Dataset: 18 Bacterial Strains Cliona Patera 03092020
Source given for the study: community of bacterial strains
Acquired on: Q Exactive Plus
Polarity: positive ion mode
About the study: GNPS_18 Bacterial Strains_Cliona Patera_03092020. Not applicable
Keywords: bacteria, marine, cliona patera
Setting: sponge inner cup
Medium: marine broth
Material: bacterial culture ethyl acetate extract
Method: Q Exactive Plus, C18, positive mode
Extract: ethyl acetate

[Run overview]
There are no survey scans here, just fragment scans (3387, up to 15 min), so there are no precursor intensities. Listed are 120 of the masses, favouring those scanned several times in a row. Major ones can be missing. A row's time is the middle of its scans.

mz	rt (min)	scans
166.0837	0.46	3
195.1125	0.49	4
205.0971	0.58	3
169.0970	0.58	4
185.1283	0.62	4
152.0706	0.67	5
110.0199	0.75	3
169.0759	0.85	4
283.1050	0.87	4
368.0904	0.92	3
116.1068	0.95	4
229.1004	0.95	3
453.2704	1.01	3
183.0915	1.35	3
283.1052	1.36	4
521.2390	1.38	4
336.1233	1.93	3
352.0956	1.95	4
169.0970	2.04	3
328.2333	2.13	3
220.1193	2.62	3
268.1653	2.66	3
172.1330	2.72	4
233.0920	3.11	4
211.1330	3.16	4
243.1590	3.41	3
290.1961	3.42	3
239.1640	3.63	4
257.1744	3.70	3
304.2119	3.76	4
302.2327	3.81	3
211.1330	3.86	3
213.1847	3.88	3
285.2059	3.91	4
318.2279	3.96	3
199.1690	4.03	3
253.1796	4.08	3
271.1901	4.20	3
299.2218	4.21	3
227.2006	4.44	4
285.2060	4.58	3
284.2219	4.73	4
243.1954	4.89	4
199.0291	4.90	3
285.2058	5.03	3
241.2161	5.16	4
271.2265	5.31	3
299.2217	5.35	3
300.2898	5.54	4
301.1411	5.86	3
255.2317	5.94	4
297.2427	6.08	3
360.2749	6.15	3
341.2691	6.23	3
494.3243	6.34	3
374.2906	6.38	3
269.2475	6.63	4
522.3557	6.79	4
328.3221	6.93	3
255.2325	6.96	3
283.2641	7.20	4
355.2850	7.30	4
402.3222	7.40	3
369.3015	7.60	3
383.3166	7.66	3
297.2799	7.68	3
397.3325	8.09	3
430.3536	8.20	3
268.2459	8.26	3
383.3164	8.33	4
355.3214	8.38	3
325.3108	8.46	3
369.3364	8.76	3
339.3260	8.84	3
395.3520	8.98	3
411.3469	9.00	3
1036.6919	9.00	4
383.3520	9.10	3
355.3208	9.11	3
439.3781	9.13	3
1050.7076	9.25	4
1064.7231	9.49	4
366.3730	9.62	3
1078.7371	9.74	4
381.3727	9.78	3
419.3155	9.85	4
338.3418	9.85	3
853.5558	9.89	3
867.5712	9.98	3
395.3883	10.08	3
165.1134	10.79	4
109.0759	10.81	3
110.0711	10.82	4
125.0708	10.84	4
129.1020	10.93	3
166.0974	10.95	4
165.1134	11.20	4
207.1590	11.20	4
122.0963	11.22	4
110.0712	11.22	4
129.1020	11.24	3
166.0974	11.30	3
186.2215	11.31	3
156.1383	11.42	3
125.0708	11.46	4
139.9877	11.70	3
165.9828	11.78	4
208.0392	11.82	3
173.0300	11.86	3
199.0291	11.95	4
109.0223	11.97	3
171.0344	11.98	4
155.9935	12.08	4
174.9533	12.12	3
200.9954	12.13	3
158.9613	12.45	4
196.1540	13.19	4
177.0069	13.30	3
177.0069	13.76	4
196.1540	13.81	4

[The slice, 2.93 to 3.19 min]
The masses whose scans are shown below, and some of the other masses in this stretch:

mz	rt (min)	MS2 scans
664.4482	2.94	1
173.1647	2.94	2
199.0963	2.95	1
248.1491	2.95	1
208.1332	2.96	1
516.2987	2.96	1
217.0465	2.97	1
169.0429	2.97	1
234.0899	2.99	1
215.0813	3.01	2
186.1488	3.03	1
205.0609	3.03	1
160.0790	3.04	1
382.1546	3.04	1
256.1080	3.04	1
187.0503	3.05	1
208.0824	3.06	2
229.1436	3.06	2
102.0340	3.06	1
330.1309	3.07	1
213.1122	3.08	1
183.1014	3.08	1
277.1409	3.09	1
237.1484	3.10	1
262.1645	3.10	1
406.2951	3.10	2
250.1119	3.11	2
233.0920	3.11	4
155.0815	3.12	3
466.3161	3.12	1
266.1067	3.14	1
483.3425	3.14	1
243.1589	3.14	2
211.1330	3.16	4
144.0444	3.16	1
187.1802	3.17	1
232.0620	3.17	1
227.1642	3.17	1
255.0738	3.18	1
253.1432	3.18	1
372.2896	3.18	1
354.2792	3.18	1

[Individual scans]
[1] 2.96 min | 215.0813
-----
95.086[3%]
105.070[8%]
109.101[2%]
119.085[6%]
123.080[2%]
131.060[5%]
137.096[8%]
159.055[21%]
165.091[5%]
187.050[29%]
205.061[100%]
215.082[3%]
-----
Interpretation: nalidixic acid, CCn1cc(C(=O)O)c(=O)c2ccc(C)nc21; C12H12N2O3, [M+H-H2O]+. No standard was run. Some main peaks are unassigned, so the spectrum may be mixed.

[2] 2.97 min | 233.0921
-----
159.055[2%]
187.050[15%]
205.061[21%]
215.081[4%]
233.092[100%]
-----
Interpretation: nalidixic acid, CCn1cc(C(=O)O)c(=O)c2ccc(C)nc21; C12H12N2O3, [M+H]+. No standard was run. Estimated probability 0.93. Likely class: Diazanaphthalenes.
Ranked candidates for C12H12N2O3 [M+H]+:
  nalidixic acid, CCn1cc(C(=O)O)c(=O)c2ccc(C)nc21: 0.93
  none of these: 0.07
Assigned peaks:
  233.092 precursor
  215.081 C12H11N2O2+ loss of H2O
  205.061 C10H9N2O3+ loss of C2H4
  187.050 C10H7N2O2+ loss of C2H6O
  159.055 C9H7N2O+ loss of C3H6O2

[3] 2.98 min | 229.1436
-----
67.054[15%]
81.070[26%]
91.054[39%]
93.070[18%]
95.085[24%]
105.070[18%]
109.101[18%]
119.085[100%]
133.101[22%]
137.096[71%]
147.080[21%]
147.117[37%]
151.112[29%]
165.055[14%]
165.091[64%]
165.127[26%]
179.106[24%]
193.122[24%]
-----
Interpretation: C12H21O4+; most likely C12H20O4 as [M+H]+. No structure assigned. Estimated probability 0.98.
Assigned peaks:
  193.122 C12H17O2+ loss of 2 H2O
  179.106 C11H15O2+
  165.127 C11H17O+ loss of CH2O2 + H2O
  165.091 C10H13O2+
  151.112 C10H15O+ loss of C2H6O3
  147.117 C11H15+
  147.080 C10H11O+
  137.096 C9H13O+ loss of C3H8O3
  133.101 C10H13+
  119.085 C9H11+
  109.101 C8H13+
  105.070 C8H9+
  95.085 C7H11+
  93.070 C7H9+
  91.054 C7H7+
  81.070 C6H9+
  67.054 C5H7+

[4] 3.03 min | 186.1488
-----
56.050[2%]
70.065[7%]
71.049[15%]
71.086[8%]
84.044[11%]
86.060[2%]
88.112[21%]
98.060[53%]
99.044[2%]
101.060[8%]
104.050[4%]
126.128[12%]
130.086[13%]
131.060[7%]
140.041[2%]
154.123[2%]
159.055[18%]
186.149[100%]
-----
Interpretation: C10H20NO2+; most likely C10H19NO2 as [M+H]+. No structure assigned. Estimated probability 0.91.
Assigned peaks:
  186.149 precursor
  130.086 C6H12NO2+ loss of C4H8
  126.128 C8H16N+ loss of C2H4O2
  101.060 C5H9O2+ loss of C5H11N
  98.060 C5H8NO+ loss of C5H12O
  88.112 C5H14N+ loss of C5H6O2
  86.060 C4H8NO+
  84.044 C4H6NO+
  71.086 C5H11+
  71.049 C4H7O+
  70.065 C4H8N+
  56.050 C3H6N+

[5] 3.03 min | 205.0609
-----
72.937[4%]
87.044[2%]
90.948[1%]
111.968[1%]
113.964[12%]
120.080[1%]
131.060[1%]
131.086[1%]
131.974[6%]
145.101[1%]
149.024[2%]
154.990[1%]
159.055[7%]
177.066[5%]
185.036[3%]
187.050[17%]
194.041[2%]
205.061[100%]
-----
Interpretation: Ion formula probably C10H9N2O3+. May be an in-source fragment. Estimated probability 0.78.
Assigned peaks:
  205.061 precursor
  187.050 C10H7N2O2+ loss of H2O
  177.066 C9H9N2O2+ loss of CO
  159.055 C9H7N2O+ loss of CH2O2
  149.024 C8H5O3+ loss of C2H4N2
  131.060 C8H7N2+ loss of C2H2O3

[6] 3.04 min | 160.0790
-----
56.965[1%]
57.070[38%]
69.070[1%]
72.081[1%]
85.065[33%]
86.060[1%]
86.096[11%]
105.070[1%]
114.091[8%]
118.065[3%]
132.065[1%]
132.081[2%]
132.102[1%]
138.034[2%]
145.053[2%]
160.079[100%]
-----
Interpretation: Ion formula probably C7H14NOS+. Estimated probability 0.73.
Assigned peaks:
  160.079 precursor
  114.091 C6H12NO+ loss of CH2S
  86.096 C5H12N+ loss of C2H2OS
  85.065 C5H9O+ loss of C2H5NS
  57.070 C4H9+

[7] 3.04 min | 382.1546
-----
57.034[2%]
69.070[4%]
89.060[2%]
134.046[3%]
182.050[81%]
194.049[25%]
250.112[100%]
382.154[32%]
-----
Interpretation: [M+H]+ of C16H23N5O4S, probably CSc1nc(NCC=C(C)C)c2ncn(C3OC(CO)C(O)C3O)c2n1. Estimated probability 0.78.
Ranked candidates for C16H23N5O4S [M+H]+:
  CSc1nc(NCC=C(C)C)c2ncn(C3OC(CO)C(O)C3O)c2n1: 0.78
  none of these: 0.22
Assigned peaks:
  382.154 precursor
  250.112 C11H16N5S+ (*n1cnc2c(NCC=C(C)C)nc(SC)nc21)
  194.049 C7H8N5S+
  182.050 C6H8N5S+

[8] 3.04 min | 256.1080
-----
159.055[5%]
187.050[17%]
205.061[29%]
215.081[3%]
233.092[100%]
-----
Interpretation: Composition C14H14N3O2+; not identified further. This ion alone may not settle the call. Some main peaks are unassigned, so the spectrum may be mixed.

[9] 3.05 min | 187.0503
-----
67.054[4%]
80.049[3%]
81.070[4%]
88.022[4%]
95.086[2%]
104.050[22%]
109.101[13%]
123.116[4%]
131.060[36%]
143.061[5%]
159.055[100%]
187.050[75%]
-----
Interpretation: Composition C10H7N2O2+; not identified further. May be an in-source fragment. Estimated probability 0.92.
Assigned peaks:
  187.050 precursor
  159.055 C9H7N2O+ loss of CO
  143.061 C9H7N2+ loss of CO2
  131.060 C8H7N2+ loss of C2O2
  104.050 C7H6N+ loss of C3HNO2

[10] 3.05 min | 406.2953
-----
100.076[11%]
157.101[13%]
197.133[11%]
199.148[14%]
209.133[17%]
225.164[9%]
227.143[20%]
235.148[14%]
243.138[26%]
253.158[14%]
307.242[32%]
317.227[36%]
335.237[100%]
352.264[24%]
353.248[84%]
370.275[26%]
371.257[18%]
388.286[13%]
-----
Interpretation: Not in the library, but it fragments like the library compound (CC(CCC(=O)OCCN)C1CCC2C3C(O)CC4CC(O)CCC4(C)C3CC(=O)C12C) offset by -44.0262 = -C2H4O. Formula C24H39NO4, [M+H]+. Treat the relationship as a lead only.
Assigned peaks:
  388.286 C24H38NO3+ loss of H2O
  371.257 C24H35O3+ loss of H2O + NH3
  370.275 C24H36NO2+ loss of 2 H2O
  353.248 C24H33O2+ loss of 2 H2O + NH3
  352.264 C24H34NO+ loss of 3 H2O
  335.237 C24H31O+
  317.227 C24H29+
  307.242 C23H31+
  199.148 C15H19+
  197.133 C15H17+
  157.101 C12H13+
  100.076 C5H10NO+

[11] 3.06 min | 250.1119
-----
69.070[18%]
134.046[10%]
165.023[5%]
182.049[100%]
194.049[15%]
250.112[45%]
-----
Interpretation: Composition C11H16N5S+; not identified further. Estimated probability 1.00.
Assigned peaks:
  250.112 precursor
  194.049 C7H8N5S+ loss of C4H8
  182.049 C6H8N5S+ loss of C5H8
  165.023 C6H5N4S+ loss of C5H11N
  134.046 C5H4N5+
  69.070 C5H9+

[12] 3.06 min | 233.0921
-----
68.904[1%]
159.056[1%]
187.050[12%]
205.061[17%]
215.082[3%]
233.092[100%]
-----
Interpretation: Composition C12H13N2O3+; not identified further. Estimated probability 1.00. Likely class: Diazanaphthalenes.
Assigned peaks:
  233.092 precursor
  215.082 C12H11N2O2+ loss of H2O
  205.061 C10H9N2O3+ loss of C2H4
  187.050 C10H7N2O2+ loss of C2H6O
  159.056 C9H7N2O+ loss of C3H6O2

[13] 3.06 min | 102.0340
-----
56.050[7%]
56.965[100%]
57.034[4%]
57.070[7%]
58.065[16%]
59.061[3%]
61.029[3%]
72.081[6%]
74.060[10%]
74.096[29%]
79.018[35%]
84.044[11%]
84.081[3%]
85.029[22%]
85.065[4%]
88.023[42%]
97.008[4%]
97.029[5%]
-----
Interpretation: No formula scored well. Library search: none.

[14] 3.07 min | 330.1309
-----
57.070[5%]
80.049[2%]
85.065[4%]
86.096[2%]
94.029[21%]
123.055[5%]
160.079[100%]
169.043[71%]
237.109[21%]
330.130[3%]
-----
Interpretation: Formula candidates: C14H24N3O2S2+ 0.68. If right, neutral C14H23N3O2S2, [M+H]+. If C14H24N3O2S2+: assigned product ions: 237.109 C9H21N2OS2+, 169.043 C7H9N2OS+, 160.079 C7H14NOS+, 123.055 C6H7N2O+, 94.029 C5H4NO+, 85.065 C5H9O+, 57.070 C4H9+. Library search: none.

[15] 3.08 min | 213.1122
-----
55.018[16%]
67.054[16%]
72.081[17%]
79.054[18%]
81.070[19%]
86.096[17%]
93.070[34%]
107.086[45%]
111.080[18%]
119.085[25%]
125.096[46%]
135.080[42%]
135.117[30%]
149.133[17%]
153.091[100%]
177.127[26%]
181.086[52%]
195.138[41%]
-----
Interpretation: Losses from the precursor: CH4O to 181.086, C2H4O2 to 153.091, C5H8O4 to 81.070, C6H10O4 to 67.054. Small ions: 135.117 C10H15+, 135.080 C9H11O+, 125.096 C8H13O+, 119.085 C9H11+, 111.080 C7H11O+, 107.086 C8H11+, 93.070 C7H9+, 81.070 C6H9+, 79.054 C6H7+, 72.081 C4H10N+, 67.054 C5H7+, 55.018 C3H3O+. No formula scored well. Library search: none.

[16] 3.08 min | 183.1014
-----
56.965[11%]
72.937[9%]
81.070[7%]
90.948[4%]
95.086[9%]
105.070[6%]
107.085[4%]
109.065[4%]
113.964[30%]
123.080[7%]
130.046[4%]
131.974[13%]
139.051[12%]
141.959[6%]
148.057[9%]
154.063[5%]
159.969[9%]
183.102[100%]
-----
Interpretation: C10H15O3+; most likely C10H14O3 as [M+H]+. No structure assigned.

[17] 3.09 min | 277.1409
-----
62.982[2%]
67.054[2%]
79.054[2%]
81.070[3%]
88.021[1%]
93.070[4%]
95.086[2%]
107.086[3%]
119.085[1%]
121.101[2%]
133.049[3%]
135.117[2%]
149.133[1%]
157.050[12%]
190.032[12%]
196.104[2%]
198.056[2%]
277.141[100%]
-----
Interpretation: Composition C14H22NaO4+; not identified further. This ion alone may not settle the call. Estimated probability 0.91.
Assigned peaks:
  277.141 precursor
  157.050 C7H9O4+
  149.133 C11H17+
  135.117 C10H15+
  133.049 C5H9O4+
  121.101 C9H13+
  119.085 C9H11+
  107.086 C8H11+
  95.086 C7H11+
  93.070 C7H9+
  81.070 C6H9+
  79.054 C6H7+
  67.054 C5H7+

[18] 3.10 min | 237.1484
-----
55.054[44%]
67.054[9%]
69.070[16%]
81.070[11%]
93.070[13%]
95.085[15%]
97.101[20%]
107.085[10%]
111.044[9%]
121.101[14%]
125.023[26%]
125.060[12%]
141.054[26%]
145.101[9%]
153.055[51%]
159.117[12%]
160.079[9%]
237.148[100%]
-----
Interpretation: Composition C14H21O3+; not identified further. Estimated probability 0.99.
Assigned peaks:
  237.148 precursor
  159.117 C12H15+ loss of C2H6O3
  153.055 C8H9O3+ loss of C6H12
  145.101 C11H13+ loss of C3H8O3
  141.054 C7H9O3+ loss of C7H12
  125.060 C7H9O2+
  125.023 C6H5O3+
  121.101 C9H13+
  111.044 C6H7O2+
  107.085 C8H11+
  97.101 C7H13+
  95.085 C7H11+
  93.070 C7H9+
  81.070 C6H9+
  69.070 C5H9+
  67.054 C5H7+
  55.054 C4H7+

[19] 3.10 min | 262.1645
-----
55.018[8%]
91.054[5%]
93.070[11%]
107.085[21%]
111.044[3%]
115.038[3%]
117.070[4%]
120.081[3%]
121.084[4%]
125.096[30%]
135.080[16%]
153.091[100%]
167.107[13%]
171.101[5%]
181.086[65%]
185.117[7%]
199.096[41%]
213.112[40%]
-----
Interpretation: C12H24NO5+; most likely C12H20O5 as [M+NH4]+. No structure assigned. Estimated probability 0.99.
Ranked candidates for C12H20O5 [M+NH4]+:
  dimethyl 4-oxodecanedioate, COC(=O)CCCCCC(=O)CCC(=O)OC: 0.42
  dimethyl 5-oxodecanedioate, COC(=O)CCCCC(=O)CCCC(=O)OC: 0.04
  none of these: 0.54
Assigned peaks:
  213.112 C11H17O4+
  199.096 C10H15O4+
  185.117 C10H17O3+ loss of C2H7NO2
  181.086 C10H13O3+
  171.101 C9H15O3+ loss of C3H9NO2
  167.107 C10H15O2+
  153.091 C9H13O2+
  135.080 C9H11O+
  125.096 C8H13O+
  107.085 C8H11+
  93.070 C7H9+
  91.054 C7H7+
  55.018 C3H3O+

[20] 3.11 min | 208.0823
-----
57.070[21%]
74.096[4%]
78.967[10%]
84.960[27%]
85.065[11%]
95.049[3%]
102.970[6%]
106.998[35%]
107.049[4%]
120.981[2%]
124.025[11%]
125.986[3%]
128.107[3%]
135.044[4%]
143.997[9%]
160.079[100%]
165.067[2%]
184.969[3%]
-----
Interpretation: C8H18NOS2+; most likely C8H17NOS2 as [M+H]+. No structure assigned. Estimated probability 0.95. Likely class: Fatty Acyls.
Assigned peaks:
  160.079 C7H14NOS+ loss of CH4S
  124.025 C3H10NS2+ loss of C5H8O
  107.049 C7H7O+
  106.998 C3H7S2+
  85.065 C5H9O+
  78.967 CH3S2+
  57.070 C4H9+

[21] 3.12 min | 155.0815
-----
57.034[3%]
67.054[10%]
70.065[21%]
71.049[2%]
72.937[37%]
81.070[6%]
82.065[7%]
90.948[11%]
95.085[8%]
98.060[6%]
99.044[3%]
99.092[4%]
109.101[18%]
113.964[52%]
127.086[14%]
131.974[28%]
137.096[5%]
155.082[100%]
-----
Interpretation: Composition C7H11N2O2+; not identified further. Some main peaks are unassigned, so the spectrum may be mixed.

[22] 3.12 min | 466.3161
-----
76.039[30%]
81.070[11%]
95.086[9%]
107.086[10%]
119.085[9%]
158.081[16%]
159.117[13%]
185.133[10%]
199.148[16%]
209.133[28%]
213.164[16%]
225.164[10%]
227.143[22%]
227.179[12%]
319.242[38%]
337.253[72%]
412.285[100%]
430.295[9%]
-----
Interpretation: glycocholic acid, C26H43NO6, [M+H]+, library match (level 2). SMILES CC(CCC(O)=NCC(=O)O)C1CCC2C3C(O)CC4CC(O)CCC4(C)C3CC(O)C12C. (Steroids and steroid derivatives).
Assigned peaks:
  430.295 C26H40NO4+ loss of 2 H2O
  412.285 C26H38NO3+ loss of 3 H2O
  337.253 C24H33O+
  319.242 C24H31+
  227.179 C17H23+
  227.143 C16H19O+
  225.164 C17H21+
  213.164 C16H21+
  209.133 C16H17+
  199.148 C15H19+
  185.133 C14H17+
  159.117 C12H15+
  158.081 C7H12NO3+ (*C(C)CCC(O)=NCC(=O)O)
  119.085 C9H11+
  107.086 C8H11+
  95.086 C7H11+
  81.070 C6H9+
  76.039 C2H6NO2+

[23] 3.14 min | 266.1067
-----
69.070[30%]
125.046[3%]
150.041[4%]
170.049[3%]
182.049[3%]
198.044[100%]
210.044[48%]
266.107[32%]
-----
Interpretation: C11H16N5OS+; most likely C11H15N5OS as [M+H]+. No structure assigned. Estimated probability 0.97. Likely class: Imidazopyrimidines.
Ranked candidates for C11H15N5OS [M+H]+:
  CSc1nc(NCC=C(C)C)c2[nH]c(=O)[nH]c2n1 (in silico): 0.14
  none of these: 0.86
Assigned peaks:
  266.107 precursor
  210.044 C7H8N5OS+ loss of C4H8
  198.044 C6H8N5OS+ loss of C5H8
  69.070 C5H9+

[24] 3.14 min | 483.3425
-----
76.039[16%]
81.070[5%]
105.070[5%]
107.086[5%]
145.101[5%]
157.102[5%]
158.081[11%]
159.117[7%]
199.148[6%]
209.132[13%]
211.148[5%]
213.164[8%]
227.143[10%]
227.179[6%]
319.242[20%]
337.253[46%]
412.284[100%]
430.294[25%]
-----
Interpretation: Comes out with scan 22, and the two masses fit one molecule, C26H43NO6, as [M+H]+ there and [M+NH4]+ here. Level 3: C26H43NO6 | [M+NH4]+ | glycocholic acid or isomer | CC(CCC(O)=NCC(=O)O)C1CCC2C3C(O)CC4CC(O)CCC4(C)C3CC(O)C12C. Belongs to Steroids and steroid derivatives.
Assigned peaks:
  430.294 C26H40NO4+ loss of 2 H2O + NH3
  412.284 C26H38NO3+
  337.253 C24H33O+
  319.242 C24H31+
  227.179 C17H23+
  227.143 C16H19O+
  213.164 C16H21+
  211.148 C16H19+
  209.132 C16H17+
  199.148 C15H19+
  159.117 C12H15+
  158.081 C7H12NO3+
  157.102 C12H13+
  145.101 C11H13+
  107.086 C8H11+
  81.070 C6H9+
  76.039 C2H6NO2+

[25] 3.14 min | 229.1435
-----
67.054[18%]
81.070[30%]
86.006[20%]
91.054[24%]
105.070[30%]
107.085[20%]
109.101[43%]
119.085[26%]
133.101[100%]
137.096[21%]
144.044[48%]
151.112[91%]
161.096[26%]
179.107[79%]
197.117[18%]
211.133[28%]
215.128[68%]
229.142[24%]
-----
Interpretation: C12H21O4+; most likely C12H20O4 as [M+H]+. No structure assigned. Estimated probability 0.95.
Assigned peaks:
  229.142 precursor
  215.128 C11H19O4+ loss of CH2
  211.133 C12H19O3+ loss of H2O
  197.117 C11H17O3+ loss of CH4O
  179.107 C11H15O2+
  161.096 C11H13O+
  151.112 C10H15O+ loss of C2H6O3
  137.096 C9H13O+ loss of C3H8O3
  133.101 C10H13+
  119.085 C9H11+
  109.101 C8H13+
  107.085 C8H11+
  105.070 C8H9+
  91.054 C7H7+
  81.070 C6H9+
  67.054 C5H7+

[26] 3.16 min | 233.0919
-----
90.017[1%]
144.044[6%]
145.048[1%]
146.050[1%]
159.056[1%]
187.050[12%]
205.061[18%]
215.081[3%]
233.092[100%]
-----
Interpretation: nalidixic acid, CCn1cc(C(=O)O)c(=O)c2ccc(C)nc21; C12H12N2O3, [M+H]+. No standard was run. Estimated probability 0.92. Likely class: Diazanaphthalenes.
Ranked candidates for C12H12N2O3 [M+H]+:
  nalidixic acid, CCn1cc(C(=O)O)c(=O)c2ccc(C)nc21: 0.92
  none of these: 0.08
Assigned peaks:
  233.092 precursor
  215.081 C12H11N2O2+ loss of H2O
  205.061 C10H9N2O3+ loss of C2H4
  187.050 C10H7N2O2+ loss of C2H6O
  159.056 C9H7N2O+ loss of C3H6O2
  144.044 C9H6NO+ loss of C3H7NO2

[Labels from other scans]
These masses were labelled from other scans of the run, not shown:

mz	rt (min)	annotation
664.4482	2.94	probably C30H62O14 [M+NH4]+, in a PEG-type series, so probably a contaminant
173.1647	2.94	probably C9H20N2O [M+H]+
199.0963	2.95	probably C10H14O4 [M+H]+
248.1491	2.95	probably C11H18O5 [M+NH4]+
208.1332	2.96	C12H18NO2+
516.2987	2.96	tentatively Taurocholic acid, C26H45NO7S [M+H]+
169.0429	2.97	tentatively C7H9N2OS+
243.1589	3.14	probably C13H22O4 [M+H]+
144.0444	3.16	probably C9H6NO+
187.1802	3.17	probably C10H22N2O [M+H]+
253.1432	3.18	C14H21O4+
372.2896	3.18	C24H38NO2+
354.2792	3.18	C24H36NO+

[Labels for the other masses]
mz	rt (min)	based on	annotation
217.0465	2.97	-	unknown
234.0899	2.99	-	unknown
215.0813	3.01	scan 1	likely nalidixic acid, C12H12N2O3 [M+H-H2O]+ (the spectrum may be mixed)
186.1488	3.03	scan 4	probably C10H19NO2 [M+H]+
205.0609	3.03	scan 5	tentatively C10H9N2O3+
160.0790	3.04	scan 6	tentatively C7H14NOS+
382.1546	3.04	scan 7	likely CSc1nc(NCC=C(C)C)c2ncn(C3OC(CO)C(O)C3O)c2n1, C16H23N5O4S [M+H]+
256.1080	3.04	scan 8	probably C14H14N3O2+ (the spectrum may be mixed)
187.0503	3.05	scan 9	C10H7N2O2+
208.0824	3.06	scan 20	probably C8H17NOS2 [M+H]+
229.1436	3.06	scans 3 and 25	probably C12H20O4 [M+H]+
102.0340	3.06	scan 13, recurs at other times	unknown (perhaps background, or a peak's tail)
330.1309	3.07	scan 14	unknown
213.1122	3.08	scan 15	unknown
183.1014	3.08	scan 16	probably C10H14O3 [M+H]+
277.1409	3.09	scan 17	probably C14H22NaO4+
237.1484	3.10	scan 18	C14H21O3+
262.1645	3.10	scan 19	probably C12H20O5 [M+NH4]+
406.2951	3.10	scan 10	probably C24H39NO4 [M+H]+
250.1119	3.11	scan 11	C11H16N5S+
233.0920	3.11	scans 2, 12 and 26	nalidixic acid, C12H12N2O3 [M+H]+
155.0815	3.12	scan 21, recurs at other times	probably C7H11N2O2+ (the spectrum may be mixed) (perhaps background, or a peak's tail)
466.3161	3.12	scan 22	putatively glycocholic acid, C26H43NO6 [M+H]+
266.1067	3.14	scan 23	probably C11H15N5OS [M+H]+
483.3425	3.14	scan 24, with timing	probably [M+NH4]+ of the molecule that gives 466.3161 (putatively glycocholic acid)
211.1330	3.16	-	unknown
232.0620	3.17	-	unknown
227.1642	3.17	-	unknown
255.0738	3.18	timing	probably [M+Na]+ of the molecule that gives 233.0920 (nalidixic acid)

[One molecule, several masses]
- At 3.11 min, 2 masses probably come from one molecule, nalidixic acid (C12H12N2O3): 233.0920 [M+H]+ and 255.0738 [M+Na]+.
- At 3.12 min, 2 masses probably come from one molecule, putatively glycocholic acid (C26H43NO6): 466.3161 [M+H]+ and 483.3425 [M+NH4]+.